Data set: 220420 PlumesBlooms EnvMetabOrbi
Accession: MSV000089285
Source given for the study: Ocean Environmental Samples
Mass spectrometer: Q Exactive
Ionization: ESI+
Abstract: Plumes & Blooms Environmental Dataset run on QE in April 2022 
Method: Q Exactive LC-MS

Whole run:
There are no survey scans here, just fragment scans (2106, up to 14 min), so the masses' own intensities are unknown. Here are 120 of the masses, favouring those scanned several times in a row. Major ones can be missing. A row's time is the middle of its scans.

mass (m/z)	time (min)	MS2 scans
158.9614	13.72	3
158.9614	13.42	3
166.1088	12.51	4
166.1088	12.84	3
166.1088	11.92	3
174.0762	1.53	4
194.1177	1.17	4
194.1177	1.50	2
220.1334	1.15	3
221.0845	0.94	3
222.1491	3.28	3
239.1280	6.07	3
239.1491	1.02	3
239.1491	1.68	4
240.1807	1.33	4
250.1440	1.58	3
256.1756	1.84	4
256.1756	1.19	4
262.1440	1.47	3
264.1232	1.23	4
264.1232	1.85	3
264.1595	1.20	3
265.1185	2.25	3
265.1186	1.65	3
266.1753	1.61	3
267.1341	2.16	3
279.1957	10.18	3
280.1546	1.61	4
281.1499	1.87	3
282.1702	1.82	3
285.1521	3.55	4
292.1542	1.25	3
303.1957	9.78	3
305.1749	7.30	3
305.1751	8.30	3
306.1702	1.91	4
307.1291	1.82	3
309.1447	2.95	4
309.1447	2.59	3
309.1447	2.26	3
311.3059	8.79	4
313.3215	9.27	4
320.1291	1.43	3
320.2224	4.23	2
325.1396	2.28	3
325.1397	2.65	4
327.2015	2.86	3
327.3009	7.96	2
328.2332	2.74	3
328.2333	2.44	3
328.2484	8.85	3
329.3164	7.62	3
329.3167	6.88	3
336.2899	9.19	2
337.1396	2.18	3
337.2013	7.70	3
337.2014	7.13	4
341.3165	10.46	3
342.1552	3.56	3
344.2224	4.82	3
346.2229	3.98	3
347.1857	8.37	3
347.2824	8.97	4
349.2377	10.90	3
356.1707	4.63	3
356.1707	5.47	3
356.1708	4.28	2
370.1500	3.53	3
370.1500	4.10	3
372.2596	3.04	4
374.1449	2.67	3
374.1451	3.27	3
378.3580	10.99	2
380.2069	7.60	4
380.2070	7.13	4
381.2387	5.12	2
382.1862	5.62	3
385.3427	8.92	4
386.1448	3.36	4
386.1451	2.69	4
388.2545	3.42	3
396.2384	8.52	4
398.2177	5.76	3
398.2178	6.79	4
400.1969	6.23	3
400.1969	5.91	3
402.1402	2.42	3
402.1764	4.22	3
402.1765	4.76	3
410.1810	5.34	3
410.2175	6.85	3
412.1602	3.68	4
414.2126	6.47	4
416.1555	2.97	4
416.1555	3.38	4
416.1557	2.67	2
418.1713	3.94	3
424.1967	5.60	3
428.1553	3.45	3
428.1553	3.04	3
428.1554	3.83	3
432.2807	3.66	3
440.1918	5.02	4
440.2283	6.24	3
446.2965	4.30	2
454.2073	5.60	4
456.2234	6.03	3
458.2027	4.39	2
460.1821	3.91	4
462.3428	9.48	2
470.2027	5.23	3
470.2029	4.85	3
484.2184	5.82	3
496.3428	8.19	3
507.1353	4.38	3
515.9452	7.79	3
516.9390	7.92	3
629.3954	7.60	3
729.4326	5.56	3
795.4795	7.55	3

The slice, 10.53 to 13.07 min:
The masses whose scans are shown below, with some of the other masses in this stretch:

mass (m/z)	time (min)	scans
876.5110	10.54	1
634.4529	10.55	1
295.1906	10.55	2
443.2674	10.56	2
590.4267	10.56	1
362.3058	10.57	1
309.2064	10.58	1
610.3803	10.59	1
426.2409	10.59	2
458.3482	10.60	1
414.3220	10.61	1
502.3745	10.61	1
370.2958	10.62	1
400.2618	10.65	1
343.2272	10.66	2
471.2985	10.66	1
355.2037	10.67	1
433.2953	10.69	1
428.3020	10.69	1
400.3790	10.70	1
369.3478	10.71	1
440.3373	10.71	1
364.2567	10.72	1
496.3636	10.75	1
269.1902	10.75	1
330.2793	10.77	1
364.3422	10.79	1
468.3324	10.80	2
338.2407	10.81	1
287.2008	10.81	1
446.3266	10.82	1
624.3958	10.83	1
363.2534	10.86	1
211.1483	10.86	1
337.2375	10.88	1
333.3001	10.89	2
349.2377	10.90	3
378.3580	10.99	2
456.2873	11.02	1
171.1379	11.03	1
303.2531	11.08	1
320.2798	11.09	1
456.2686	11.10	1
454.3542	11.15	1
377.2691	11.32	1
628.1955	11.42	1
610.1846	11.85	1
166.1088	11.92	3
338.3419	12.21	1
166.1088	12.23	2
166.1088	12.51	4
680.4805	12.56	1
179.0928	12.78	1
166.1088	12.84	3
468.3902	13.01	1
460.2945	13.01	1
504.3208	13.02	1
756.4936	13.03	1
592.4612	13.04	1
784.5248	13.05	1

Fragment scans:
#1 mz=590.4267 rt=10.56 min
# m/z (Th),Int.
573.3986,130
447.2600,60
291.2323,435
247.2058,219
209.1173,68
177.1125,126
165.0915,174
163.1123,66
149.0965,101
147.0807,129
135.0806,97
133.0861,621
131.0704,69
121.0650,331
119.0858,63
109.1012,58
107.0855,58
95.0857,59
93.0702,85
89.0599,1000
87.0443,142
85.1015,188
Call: [M+NH4]+ of C31H56O9; a weak lead is CCCCCCCCCc1ccc(OCCOCCOCCOCCOCCOCCOCCOCCO)cc1 or something close to it. (p = 0.52). Class: Phenol ethers.
Possible structures for C31H56O9 [M+NH4]+ (probability): 30% CCCCCCCCCc1ccc(OCCOCCOCCOCCOCCOCCOCCOCCO)cc1 | 20% CCCCCCC(C)(C)c1ccc(OCCOCCOCCOCCOCCOCCOCCOCCO)cc1 | 50% none of these
Fragment ions: 85.1015 C6H13+ | 87.0443 C4H7O2+ | 93.0702 C7H9+ | 95.0857 C7H11+ | 107.0855 C8H11+ | 109.1012 C8H13+ | 119.0858 C9H11+ | 121.0650 C8H9O+ | 131.0704 C6H11O3+ | 135.0806 C9H11O+ | 147.0807 C10H11O+ | 149.0965 C10H13O+ | 163.1123 C11H15O+ | 165.0915 C10H13O2+ | 209.1173 C12H17O3+ | 247.2058 C17H27O+ | 291.2323 C19H31O2+ | 447.2600 C22H39O9+

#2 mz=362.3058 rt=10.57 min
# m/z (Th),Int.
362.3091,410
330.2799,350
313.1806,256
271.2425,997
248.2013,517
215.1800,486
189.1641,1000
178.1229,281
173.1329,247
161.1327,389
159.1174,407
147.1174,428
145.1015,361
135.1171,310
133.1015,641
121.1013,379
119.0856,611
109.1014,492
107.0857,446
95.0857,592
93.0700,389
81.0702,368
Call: The ion is best explained as C23H40NO2+.
Fragment ions: 81.0702 C6H9+ | 93.0700 C7H9+ | 95.0857 C7H11+ | 107.0857 C8H11+ | 109.1014 C8H13+ | 119.0856 C9H11+ | 121.1013 C9H13+ | 133.1015 C10H13+ | 135.1171 C10H15+ | 145.1015 C11H13+ | 147.1174 C11H15+ | 159.1174 C12H15+ | 161.1327 C12H17+ | 173.1329 C13H17+ | 178.1229 C11H16NO+ | 189.1641 C14H21+ | 215.1800 C16H23+ | 248.2013 C16H26NO+ | 271.2425 C20H31+ (C3H9NO2 lost) | 330.2799 C22H36NO+ (CH4O lost) | 362.3091 C23H40NO2+ precursor

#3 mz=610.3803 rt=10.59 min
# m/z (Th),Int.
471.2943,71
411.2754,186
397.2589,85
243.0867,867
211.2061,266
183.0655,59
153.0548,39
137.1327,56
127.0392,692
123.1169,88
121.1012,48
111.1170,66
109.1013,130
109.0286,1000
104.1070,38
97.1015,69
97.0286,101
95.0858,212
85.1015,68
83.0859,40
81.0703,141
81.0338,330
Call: Ion C29H56NO12+, likely [M+NH4]+ of C29H52O12; structure open. (p = 0.94). Class: Saccharolipids.
Fragment ions: 81.0338 C5H5O+ | 81.0703 C6H9+ | 83.0859 C6H11+ | 85.1015 C6H13+ | 95.0858 C7H11+ | 97.0286 C5H5O2+ | 97.1015 C7H13+ | 109.0286 C6H5O2+ | 109.1013 C8H13+ | 111.1170 C8H15+ | 121.1012 C9H13+ | 123.1169 C9H15+ | 127.0392 C6H7O3+ | 137.1327 C10H17+ | 183.0655 C9H11O4+ | 211.2061 C14H27O+ | 243.0867 C11H15O6+

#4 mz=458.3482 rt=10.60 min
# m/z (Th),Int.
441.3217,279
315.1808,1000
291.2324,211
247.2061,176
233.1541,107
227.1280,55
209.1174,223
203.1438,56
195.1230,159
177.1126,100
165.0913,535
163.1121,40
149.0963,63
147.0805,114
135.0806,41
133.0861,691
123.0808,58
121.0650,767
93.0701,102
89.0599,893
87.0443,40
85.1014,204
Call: Ion C25H48NO6+, likely [M+NH4]+ of C25H44O6; structure open. (p = 0.99). Class: Benzene and substituted derivatives.
Possible structures for C25H44O6 [M+NH4]+ (probability): 28% CCCCCCC(C)(C)c1ccc(OCCOCCOCCOCCOCCO)cc1 | 14% CCCCCCCCCc1ccc(OCCOCCOCCOCCOCCO)cc1 | 58% none of these
Fragment ions: 85.1014 C6H13+ | 87.0443 C4H7O2+ | 93.0701 C7H9+ | 121.0650 C8H9O+ | 123.0808 C8H11O+ | 135.0806 C9H11O+ | 147.0805 C10H11O+ | 149.0963 C10H13O+ | 165.0913 C10H13O2+ | 195.1230 C8H19O5+ | 203.1438 C14H19O+ | 209.1174 C12H17O3+ | 227.1280 C12H19O4+ | 233.1541 C15H21O2+ | 247.2061 C17H27O+ | 315.1808 C16H27O6+ | 441.3217 C25H45O6+ (NH3 lost)

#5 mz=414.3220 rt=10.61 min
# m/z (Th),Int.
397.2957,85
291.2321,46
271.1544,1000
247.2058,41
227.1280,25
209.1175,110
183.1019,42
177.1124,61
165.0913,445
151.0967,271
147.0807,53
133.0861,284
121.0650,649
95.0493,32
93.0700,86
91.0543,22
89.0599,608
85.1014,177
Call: Ion C23H44NO5+, likely [M+NH4]+ of C23H40O5; structure open. (p = 1.00).
Fragment ions: 85.1014 C6H13+ | 93.0700 C7H9+ | 121.0650 C8H9O+ | 147.0807 C10H11O+ | 151.0967 C6H15O4+ | 165.0913 C10H13O2+ | 183.1019 C10H15O3+ | 209.1175 C12H17O3+ | 271.1544 C14H23O5+ | 397.2957 C23H41O5+ (NH3 lost)

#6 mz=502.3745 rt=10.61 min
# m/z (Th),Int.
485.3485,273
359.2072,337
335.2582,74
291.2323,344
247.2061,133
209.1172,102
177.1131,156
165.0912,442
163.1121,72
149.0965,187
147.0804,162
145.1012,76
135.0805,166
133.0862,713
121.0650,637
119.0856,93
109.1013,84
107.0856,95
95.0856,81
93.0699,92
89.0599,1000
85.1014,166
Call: Ion C27H52NO7+, likely [M+NH4]+ of C27H48O7; structure open. (p = 0.97). Class: Benzene and substituted derivatives.
Possible structures for C27H48O7 [M+NH4]+ (probability): 21% CCCCCCC(C)(C)c1ccc(OCCOCCOCCOCCOCCOCCO)cc1 | 14% CCCCCCCCCc1ccc(OCCOCCOCCOCCOCCOCCO)cc1 | 65% none of these
Fragment ions: 85.1014 C6H13+ | 93.0699 C7H9+ | 95.0856 C7H11+ | 107.0856 C8H11+ | 109.1013 C8H13+ | 119.0856 C9H11+ | 121.0650 C8H9O+ | 135.0805 C9H11O+ | 145.1012 C11H13+ | 147.0804 C10H11O+ | 149.0965 C10H13O+ | 163.1121 C11H15O+ | 165.0912 C10H13O2+ | 209.1172 C12H17O3+ | 247.2061 C17H27O+ | 359.2072 C18H31O7+ | 485.3485 C27H49O7+ (NH3 lost)

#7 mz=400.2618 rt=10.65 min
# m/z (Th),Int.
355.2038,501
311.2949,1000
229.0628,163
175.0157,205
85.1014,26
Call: Neutral losses: C2H7N to 355.2038. Ranked ion formulas (unconfirmed): C21H39NO4P+, score 0.58. If right, neutral C21H38NO4P, [M+H]+. If C21H39NO4P+: fragment formulas: 355.2038 C19H32O4P+, 229.0628 C10H14O4P+, 175.0157 C6H8O4P+. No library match.

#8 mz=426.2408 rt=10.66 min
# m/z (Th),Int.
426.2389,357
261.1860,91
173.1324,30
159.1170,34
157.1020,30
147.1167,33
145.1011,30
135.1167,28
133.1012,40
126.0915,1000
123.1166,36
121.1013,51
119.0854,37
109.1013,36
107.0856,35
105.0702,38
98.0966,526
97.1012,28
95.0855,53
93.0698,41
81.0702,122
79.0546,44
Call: Ranked ion formulas (unconfirmed): C22H37NO5P+, score 0.81. If C22H37NO5P+: peaks explained: 261.1860 C17H25O2+, 126.0915 C7H12NO+, 121.1013 C9H13+, 98.0966 C6H12N+, 95.0855 C7H11+, 93.0698 C7H9+, 81.0702 C6H9+, 79.0546 C6H7+. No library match.

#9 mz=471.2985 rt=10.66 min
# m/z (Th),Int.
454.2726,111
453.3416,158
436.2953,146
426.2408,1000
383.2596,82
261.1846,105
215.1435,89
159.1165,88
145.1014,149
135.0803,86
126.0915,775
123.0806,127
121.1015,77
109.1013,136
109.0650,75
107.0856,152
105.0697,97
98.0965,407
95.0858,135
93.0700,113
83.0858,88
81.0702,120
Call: Neutral losses: NH3 to 454.2726, C2H7N to 426.2408. Low-mass fragments fit 145.1014 C11H13+, 135.0803 C9H11O+, 126.0915 C7H12NO+, 123.0806 C8H11O+, 121.1015 C9H13+, 109.1013 C8H13+, 109.0650 C7H9O+, 107.0856 C8H11+, 105.0697 C8H9+, 98.0965 C6H12N+, 95.0858 C7H11+, 93.0700 C7H9+, 83.0858 C6H11+, 81.0702 C6H9+. Ranked ion formulas (unconfirmed): C29H40N2NaO2+, score 0.11. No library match.

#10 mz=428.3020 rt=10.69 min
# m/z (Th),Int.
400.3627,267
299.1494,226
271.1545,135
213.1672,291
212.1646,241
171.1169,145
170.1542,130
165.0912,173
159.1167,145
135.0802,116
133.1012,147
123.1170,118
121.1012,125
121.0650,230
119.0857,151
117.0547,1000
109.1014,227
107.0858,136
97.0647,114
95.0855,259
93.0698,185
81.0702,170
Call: Ion formula C23H42NO6+; adduct and structure open. (p = 1.00).
Fragment ions: 81.0702 C6H9+ | 93.0698 C7H9+ | 95.0855 C7H11+ | 97.0647 C6H9O+ | 107.0858 C8H11+ | 109.1014 C8H13+ | 117.0547 C5H9O3+ | 119.0857 C9H11+ | 121.0650 C8H9O+ | 121.1012 C9H13+ | 123.1170 C9H15+ | 133.1012 C10H13+ | 135.0802 C9H11O+ | 159.1167 C12H15+ | 165.0912 C10H13O2+ | 170.1542 C10H20NO+ | 171.1169 C13H15+ | 212.1646 C12H22NO2+ | 271.1545 C14H23O5+ | 299.1494 C15H23O6+

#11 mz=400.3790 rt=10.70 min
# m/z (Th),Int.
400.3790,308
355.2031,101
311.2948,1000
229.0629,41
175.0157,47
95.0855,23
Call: Ion C24H50NO3+, likely [M]+ of C24H50NO3; structure open. (p = 0.81).
Possible structures for C24H50NO3 [M]+ (probability): 49% 2-hydroxyethyl-dimethyl-(2-octadecanoyloxyethyl)azanium, CCCCCCCCCCCCCCCCCC(=O)OCC[N+](C)(C)CCO | 51% none of these
Fragment ions: 311.2948 C20H39O2+ (C4H11NO lost) | 400.3790 C24H50NO3+ precursor

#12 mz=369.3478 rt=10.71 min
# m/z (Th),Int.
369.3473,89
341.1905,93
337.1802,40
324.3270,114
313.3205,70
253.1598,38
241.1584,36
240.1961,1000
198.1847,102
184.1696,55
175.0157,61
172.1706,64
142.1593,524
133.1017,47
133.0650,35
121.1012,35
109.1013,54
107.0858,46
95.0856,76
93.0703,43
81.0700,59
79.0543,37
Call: Ion C22H45N2O2+, likely [M+H]+ of C22H44N2O2; structure open. (p = 0.81).
Fragment ions: 81.0700 C6H9+ | 93.0703 C7H9+ | 95.0856 C7H11+ | 107.0858 C8H11+ | 109.1013 C8H13+ | 133.1017 C10H13+ | 142.1593 C9H20N+ | 172.1706 C10H22NO+ | 184.1696 C11H22NO+ | 198.1847 C12H24NO+ | 240.1961 C14H26NO2+ | 324.3270 C21H42NO+ (CH3NO lost) | 369.3473 C22H45N2O2+ precursor

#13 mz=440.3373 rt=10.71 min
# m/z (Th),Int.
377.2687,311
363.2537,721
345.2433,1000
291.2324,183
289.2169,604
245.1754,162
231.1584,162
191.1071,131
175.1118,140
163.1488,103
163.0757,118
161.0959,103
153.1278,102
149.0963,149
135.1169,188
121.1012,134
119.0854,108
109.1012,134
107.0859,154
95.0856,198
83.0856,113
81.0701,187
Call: Ion C25H46NO5+, likely [M+NH4]+ of C25H42O5; structure open. (p = 0.82).
Fragment ions: 81.0701 C6H9+ | 83.0856 C6H11+ | 95.0856 C7H11+ | 107.0859 C8H11+ | 109.1012 C8H13+ | 119.0854 C9H11+ | 121.1012 C9H13+ | 135.1169 C10H15+ | 149.0963 C10H13O+ | 153.1278 C10H17O+ | 161.0959 C11H13O+ | 163.0757 C10H11O2+ | 163.1488 C12H19+ | 175.1118 C12H15O+ | 191.1071 C12H15O2+ | 231.1584 C12H23O4+ | 245.1754 C13H25O4+ | 291.2324 C19H31O2+ | 345.2433 C22H33O3+ | 363.2537 C22H35O4+ | 377.2687 C23H37O4+

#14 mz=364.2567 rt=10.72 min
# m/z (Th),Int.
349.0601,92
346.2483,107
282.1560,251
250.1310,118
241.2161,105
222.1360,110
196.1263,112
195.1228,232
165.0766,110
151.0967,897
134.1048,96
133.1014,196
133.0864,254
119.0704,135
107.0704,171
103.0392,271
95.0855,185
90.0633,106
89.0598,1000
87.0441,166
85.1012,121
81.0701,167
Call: Best ion formula, uncertain: C22H35O4+. What was isolated is the M+1 isotope of that ion. (p = 0.69)

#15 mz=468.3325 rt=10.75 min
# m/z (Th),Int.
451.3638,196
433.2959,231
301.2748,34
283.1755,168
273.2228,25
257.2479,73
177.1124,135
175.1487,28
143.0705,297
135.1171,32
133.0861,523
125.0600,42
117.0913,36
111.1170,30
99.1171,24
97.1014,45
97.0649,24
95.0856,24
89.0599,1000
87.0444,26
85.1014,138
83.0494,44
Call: Best ion formula, uncertain: C26H46NO6+. (p = 0.67).
Fragment ions: 83.0494 C5H7O+ | 85.1014 C6H13+ | 97.1014 C7H13+ | 125.0600 C7H9O2+ | 143.0705 C7H11O3+ | 257.2479 C16H33O2+ | 433.2959 C26H41O5+ (H2O + NH3 lost)

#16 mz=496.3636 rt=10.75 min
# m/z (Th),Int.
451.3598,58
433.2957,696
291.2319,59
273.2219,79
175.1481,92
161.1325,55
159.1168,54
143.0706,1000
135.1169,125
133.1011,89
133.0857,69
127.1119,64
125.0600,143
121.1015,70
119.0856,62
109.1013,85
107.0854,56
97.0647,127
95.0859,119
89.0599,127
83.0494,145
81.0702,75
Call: Ion C28H50NO6+, likely [M+NH4]+ of C28H46O6; structure open. (p = 0.96).
Fragment ions: 81.0702 C6H9+ | 83.0494 C5H7O+ | 95.0859 C7H11+ | 97.0647 C6H9O+ | 107.0854 C8H11+ | 109.1013 C8H13+ | 119.0856 C9H11+ | 121.1015 C9H13+ | 125.0600 C7H9O2+ | 127.1119 C8H15O+ | 133.1011 C10H13+ | 135.1169 C10H15+ | 143.0706 C7H11O3+ | 159.1168 C12H15+ | 161.1325 C12H17+ | 175.1481 C13H19+ | 273.2219 C19H29O+ | 291.2319 C19H31O2+ | 433.2957 C26H41O5+

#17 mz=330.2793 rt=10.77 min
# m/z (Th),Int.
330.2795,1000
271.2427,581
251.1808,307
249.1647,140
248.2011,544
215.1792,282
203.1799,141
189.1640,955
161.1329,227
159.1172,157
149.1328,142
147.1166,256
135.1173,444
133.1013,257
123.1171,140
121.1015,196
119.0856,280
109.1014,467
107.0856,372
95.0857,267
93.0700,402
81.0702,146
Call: Ion formula C22H36NO+; adduct and structure open. (p = 0.99).
Fragment ions: 81.0702 C6H9+ | 93.0700 C7H9+ | 95.0857 C7H11+ | 107.0856 C8H11+ | 109.1014 C8H13+ | 119.0856 C9H11+ | 121.1015 C9H13+ | 123.1171 C9H15+ | 133.1013 C10H13+ | 135.1173 C10H15+ | 147.1166 C11H15+ | 149.1328 C11H17+ | 159.1172 C12H15+ | 161.1329 C12H17+ | 189.1640 C14H21+ | 203.1799 C15H23+ | 215.1792 C16H23+ | 248.2011 C16H26NO+ (C6H10 lost) | 271.2427 C20H31+ (C2H5NO lost) | 330.2795 C22H36NO+ precursor

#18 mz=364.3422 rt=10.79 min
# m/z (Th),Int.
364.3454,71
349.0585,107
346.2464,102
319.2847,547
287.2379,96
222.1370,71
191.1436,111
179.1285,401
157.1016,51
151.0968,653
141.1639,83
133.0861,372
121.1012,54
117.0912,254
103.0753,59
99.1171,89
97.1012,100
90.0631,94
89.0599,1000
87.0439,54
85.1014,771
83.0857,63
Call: Ion C20H46NO4+, likely [M+NH4]+ of C20H42O4; structure open. (p = 0.88). Class: Organooxygen compounds.
Possible structures for C20H42O4 [M+NH4]+ (probability): 45% 2-[2-(2-tetradecoxyethoxy)ethoxy]ethanol, CCCCCCCCCCCCCCOCCOCCOCCO | 55% none of these
Fragment ions: 83.0857 C6H11+ | 85.1014 C6H13+ | 87.0439 C4H7O2+ | 97.1012 C7H13+ | 99.1171 C7H15+ | 103.0753 C5H11O2+ | 117.0912 C6H13O2+ | 121.1012 C9H13+ | 141.1639 C10H21+ | 151.0968 C6H15O4+ | 179.1285 C8H19O4+ | 319.2847 C18H39O4+ (C2H7N lost) | 364.3454 C20H46NO4+ precursor

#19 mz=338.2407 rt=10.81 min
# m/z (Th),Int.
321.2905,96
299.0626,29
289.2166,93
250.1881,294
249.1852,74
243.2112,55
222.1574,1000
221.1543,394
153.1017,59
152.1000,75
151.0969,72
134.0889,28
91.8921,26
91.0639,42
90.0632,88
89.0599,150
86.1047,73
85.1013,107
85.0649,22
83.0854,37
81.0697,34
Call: Best ion formula, uncertain: C20H33O4+. What was isolated is the M+1 isotope of that ion.

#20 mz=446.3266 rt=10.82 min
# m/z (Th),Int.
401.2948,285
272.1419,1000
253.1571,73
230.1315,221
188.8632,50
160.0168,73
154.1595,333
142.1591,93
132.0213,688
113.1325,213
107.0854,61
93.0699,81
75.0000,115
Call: Low-mass fragments fit 154.1595 C10H20N+, 142.1591 C9H20N+, 113.1325 C8H17+, 107.0854 C8H11+, 93.0699 C7H9+. Formula: undetermined. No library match.

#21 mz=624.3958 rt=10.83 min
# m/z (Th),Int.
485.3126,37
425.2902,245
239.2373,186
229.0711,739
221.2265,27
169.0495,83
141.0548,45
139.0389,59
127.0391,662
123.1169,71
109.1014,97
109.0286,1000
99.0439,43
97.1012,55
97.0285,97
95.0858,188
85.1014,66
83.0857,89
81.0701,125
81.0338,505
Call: [M+NH4]+ of C30H54O12; a weak lead is CCCCCCCCCCCCCCCC(=O)OC1C(O)C(COC(C)=O)OC(OCC(O)C(O)CO)C1OC(C)=O or something close to it. (p = 0.52). Class: Saccharolipids.
Possible structures for C30H54O12 [M+NH4]+ (probability): 9% CCCCCCCCCCCCCCCC(=O)OC1C(O)C(COC(C)=O)OC(OCC(O)C(O)CO)C1OC(C)=O | 3% CCCCCCCCCCCCCCCC(=O)OC1C(OC(C)=O)C(CO)OC(OCC(O)C(O)CO)C1OC(C)=O (in silico) | 88% none of these
Fragment ions: 81.0338 C5H5O+ | 81.0701 C6H9+ | 83.0857 C6H11+ | 85.1014 C6H13+ | 95.0858 C7H11+ | 97.0285 C5H5O2+ | 97.1012 C7H13+ | 99.0439 C5H7O2+ | 109.0286 C6H5O2+ | 109.1014 C8H13+ | 123.1169 C9H15+ | 127.0391 C6H7O3+ | 139.0389 C7H7O3+ | 141.0548 C7H9O3+ | 169.0495 C8H9O4+ | 229.0711 C10H13O6+ | 239.2373 C16H31O+

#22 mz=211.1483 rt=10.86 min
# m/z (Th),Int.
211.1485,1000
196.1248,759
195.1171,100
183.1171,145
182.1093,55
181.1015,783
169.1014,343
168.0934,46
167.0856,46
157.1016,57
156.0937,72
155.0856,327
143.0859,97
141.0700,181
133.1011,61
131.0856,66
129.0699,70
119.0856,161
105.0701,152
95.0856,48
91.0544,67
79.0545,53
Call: Ion formula C16H19+; adduct and structure open. (p = 0.99).
Fragment ions: 79.0545 C6H7+ | 91.0544 C7H7+ | 95.0856 C7H11+ | 105.0701 C8H9+ | 119.0856 C9H11+ (C7H8 lost) | 129.0699 C10H9+ (C6H10 lost) | 131.0856 C10H11+ (C6H8 lost) | 133.1011 C10H13+ (C6H6 lost) | 141.0700 C11H9+ (C5H10 lost) | 143.0859 C11H11+ (C5H8 lost) | 155.0856 C12H11+ (C4H8 lost) | 157.1016 C12H13+ (C4H6 lost) | 167.0856 C13H11+ (C3H8 lost) | 169.1014 C13H13+ (C3H6 lost) | 181.1015 C14H13+ (C2H6 lost) | 183.1171 C14H15+ (C2H4 lost) | 195.1171 C15H15+ (CH4 lost) | 196.1248 C15H16+• | 211.1485 C16H19+ precursor

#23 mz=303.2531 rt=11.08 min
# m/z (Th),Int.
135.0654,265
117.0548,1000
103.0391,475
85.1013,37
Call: Ion C17H35O4+, likely [M+H]+ of C17H34O4; structure open. (p = 0.98).
Fragment ions: 103.0391 C4H7O3+ | 117.0548 C5H9O3+ | 135.0654 C5H11O4+

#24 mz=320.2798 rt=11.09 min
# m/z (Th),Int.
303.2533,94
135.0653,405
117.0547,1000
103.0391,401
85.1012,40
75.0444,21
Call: Appears at about the same time as scan 23, and the two masses fit one molecule, C17H34O4, as [M+H]+ there and [M+NH4]+ here. [M+NH4]+ of C17H34O4; a weak lead is methyl 2-(2-dodecoxyethoxy)acetate, CCCCCCCCCCCCOCCOCC(=O)OC or something close to it. (p = 0.50).
Possible structures for C17H34O4 [M+NH4]+ (probability): 42% methyl 2-(2-dodecoxyethoxy)acetate, CCCCCCCCCCCCOCCOCC(=O)OC | 58% none of these
Fragment ions: 103.0391 C4H7O3+ | 117.0547 C5H9O3+ | 135.0653 C5H11O4+ | 303.2533 C17H35O4+ (NH3 lost)

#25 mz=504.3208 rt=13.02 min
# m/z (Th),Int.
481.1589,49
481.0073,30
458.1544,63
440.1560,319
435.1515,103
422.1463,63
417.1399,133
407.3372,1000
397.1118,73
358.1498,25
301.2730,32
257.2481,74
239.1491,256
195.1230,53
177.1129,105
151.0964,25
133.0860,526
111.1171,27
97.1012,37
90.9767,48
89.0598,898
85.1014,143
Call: Ion C22H50NO9S+, likely [M+NH4]+ of C22H46O9S; structure open. (p = 0.96). Class: Organic sulfuric acids and derivatives.
Possible structures for C22H46O9S [M+NH4]+ (probability): 27% C12-alkyl-5-ethoxy-sulfate, CCCCCCCCCCCCOCCOCCOCCOCCOCCOS(=O)(=O)O | 73% none of these
Fragment ions: 85.1014 C6H13+ | 89.0598 C4H9O2+ | 133.0860 C6H13O3+ | 177.1129 C8H17O4+ | 195.1230 C8H19O5+ | 239.1491 C10H23O6+ | 257.2481 C16H33O2+ | 407.3372 C22H47O6+ (H3NO3S lost)

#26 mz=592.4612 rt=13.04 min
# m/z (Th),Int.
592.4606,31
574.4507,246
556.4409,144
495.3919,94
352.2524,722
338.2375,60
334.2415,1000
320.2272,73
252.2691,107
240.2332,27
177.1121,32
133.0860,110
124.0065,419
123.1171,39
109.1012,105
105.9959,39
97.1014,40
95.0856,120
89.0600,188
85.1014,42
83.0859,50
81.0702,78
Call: Ion C32H66NO6S+, likely [M+H]+ of C32H65NO6S; structure open. (p = 0.93). Class: Fatty Acyls.
Possible structures for C32H65NO6S [M+H]+ (probability): 23% CC(C)CCCCCCCCCCCC(O)C(CS(=O)(=O)O)NC(=O)C(O)CCCCCCCCCCC(C)C | 3% CCCCCCCCCCCCCCC(O)C(CS(=O)(=O)O)NC(=O)C(O)CCCCCCCCCCCCC | 74% none of these
Fragment ions: 81.0702 C6H9+ | 83.0859 C6H11+ | 85.1014 C6H13+ | 95.0856 C7H11+ | 109.1012 C8H13+ | 124.0065 C2H6NO3S+ | 252.2691 C17H34N+ | 334.2415 C17H36NO3S+ | 352.2524 C17H38NO4S+ | 556.4409 C32H62NO4S+ (2 H2O lost) | 574.4507 C32H64NO5S+ (H2O lost) | 592.4606 C32H66NO6S+ precursor

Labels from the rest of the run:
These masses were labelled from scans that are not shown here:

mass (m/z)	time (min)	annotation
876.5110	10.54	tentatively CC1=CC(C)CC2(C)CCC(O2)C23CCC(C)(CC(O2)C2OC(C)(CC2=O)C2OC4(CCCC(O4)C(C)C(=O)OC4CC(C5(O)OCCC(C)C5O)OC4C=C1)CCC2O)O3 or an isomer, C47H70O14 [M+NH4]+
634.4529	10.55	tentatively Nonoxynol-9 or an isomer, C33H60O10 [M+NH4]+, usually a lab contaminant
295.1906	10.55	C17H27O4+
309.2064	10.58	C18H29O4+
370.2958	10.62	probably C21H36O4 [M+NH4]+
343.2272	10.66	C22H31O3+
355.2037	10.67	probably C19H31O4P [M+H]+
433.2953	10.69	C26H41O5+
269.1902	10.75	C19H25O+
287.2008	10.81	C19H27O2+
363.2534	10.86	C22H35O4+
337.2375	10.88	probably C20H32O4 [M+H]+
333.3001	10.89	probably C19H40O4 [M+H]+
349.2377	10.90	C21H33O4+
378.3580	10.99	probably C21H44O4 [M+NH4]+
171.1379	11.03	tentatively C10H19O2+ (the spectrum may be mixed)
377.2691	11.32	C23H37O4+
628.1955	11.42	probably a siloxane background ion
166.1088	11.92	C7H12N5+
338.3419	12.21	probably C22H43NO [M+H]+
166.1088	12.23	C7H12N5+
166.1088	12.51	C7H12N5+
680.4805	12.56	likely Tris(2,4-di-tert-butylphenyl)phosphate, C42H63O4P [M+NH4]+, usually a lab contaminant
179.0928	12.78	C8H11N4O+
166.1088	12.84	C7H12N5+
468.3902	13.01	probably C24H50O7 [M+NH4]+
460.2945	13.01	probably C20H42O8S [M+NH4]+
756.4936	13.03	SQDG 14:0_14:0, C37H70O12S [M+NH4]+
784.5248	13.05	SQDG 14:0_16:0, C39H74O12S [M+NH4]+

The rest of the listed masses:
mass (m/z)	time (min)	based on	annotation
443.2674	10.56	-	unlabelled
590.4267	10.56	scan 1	tentatively CCCCCCCCCc1ccc(OCCOCCOCCOCCOCCOCCOCCOCCO)cc1 or an isomer, C31H56O9 [M+NH4]+, usually a lab contaminant
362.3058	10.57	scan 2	C23H40NO2+
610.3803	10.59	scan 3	probably C29H52O12 [M+NH4]+
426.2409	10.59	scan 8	unlabelled
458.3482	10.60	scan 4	probably C25H44O6 [M+NH4]+
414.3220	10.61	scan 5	probably C23H40O5 [M+NH4]+
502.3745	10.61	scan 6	probably C27H48O7 [M+NH4]+
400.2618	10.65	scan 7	unlabelled
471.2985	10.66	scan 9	unlabelled
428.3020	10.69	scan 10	C23H42NO6+
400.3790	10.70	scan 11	probably C24H50NO3 [M]+
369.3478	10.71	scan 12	probably C22H44N2O2 [M+H]+
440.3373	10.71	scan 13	probably C25H42O5 [M+NH4]+
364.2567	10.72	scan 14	perhaps an isotope peak of C22H35O4+
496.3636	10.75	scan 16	probably C28H46O6 [M+NH4]+
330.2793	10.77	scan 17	C22H36NO+
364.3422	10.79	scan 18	probably C20H42O4 [M+NH4]+
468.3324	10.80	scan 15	tentatively C26H46NO6+
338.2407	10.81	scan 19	perhaps an isotope peak of C20H33O4+
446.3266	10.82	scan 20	unlabelled
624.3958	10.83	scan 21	tentatively CCCCCCCCCCCCCCCC(=O)OC1C(O)C(COC(C)=O)OC(OCC(O)C(O)CO)C1OC(C)=O or an isomer, C30H54O12 [M+NH4]+
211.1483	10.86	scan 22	C16H19+
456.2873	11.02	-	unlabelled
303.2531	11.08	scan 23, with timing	probably [M+H]+ of the molecule that gives 320.2798 (tentatively methyl 2-(2-dodecoxyethoxy)acetate or an isomer), usually a lab contaminant
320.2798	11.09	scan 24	tentatively methyl 2-(2-dodecoxyethoxy)acetate or an isomer, C17H34O4 [M+NH4]+, usually a lab contaminant
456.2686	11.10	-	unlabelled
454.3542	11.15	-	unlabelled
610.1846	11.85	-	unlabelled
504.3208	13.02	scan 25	probably C22H46O9S [M+NH4]+
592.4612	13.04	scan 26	probably C32H65NO6S [M+H]+

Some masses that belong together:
- At 11.09 min, 2 masses probably come from one molecule, tentatively methyl 2-(2-dodecoxyethoxy)acetate or an isomer (C17H34O4), usually a lab contaminant: 320.2798 [M+NH4]+ and 303.2531 [M+H]+.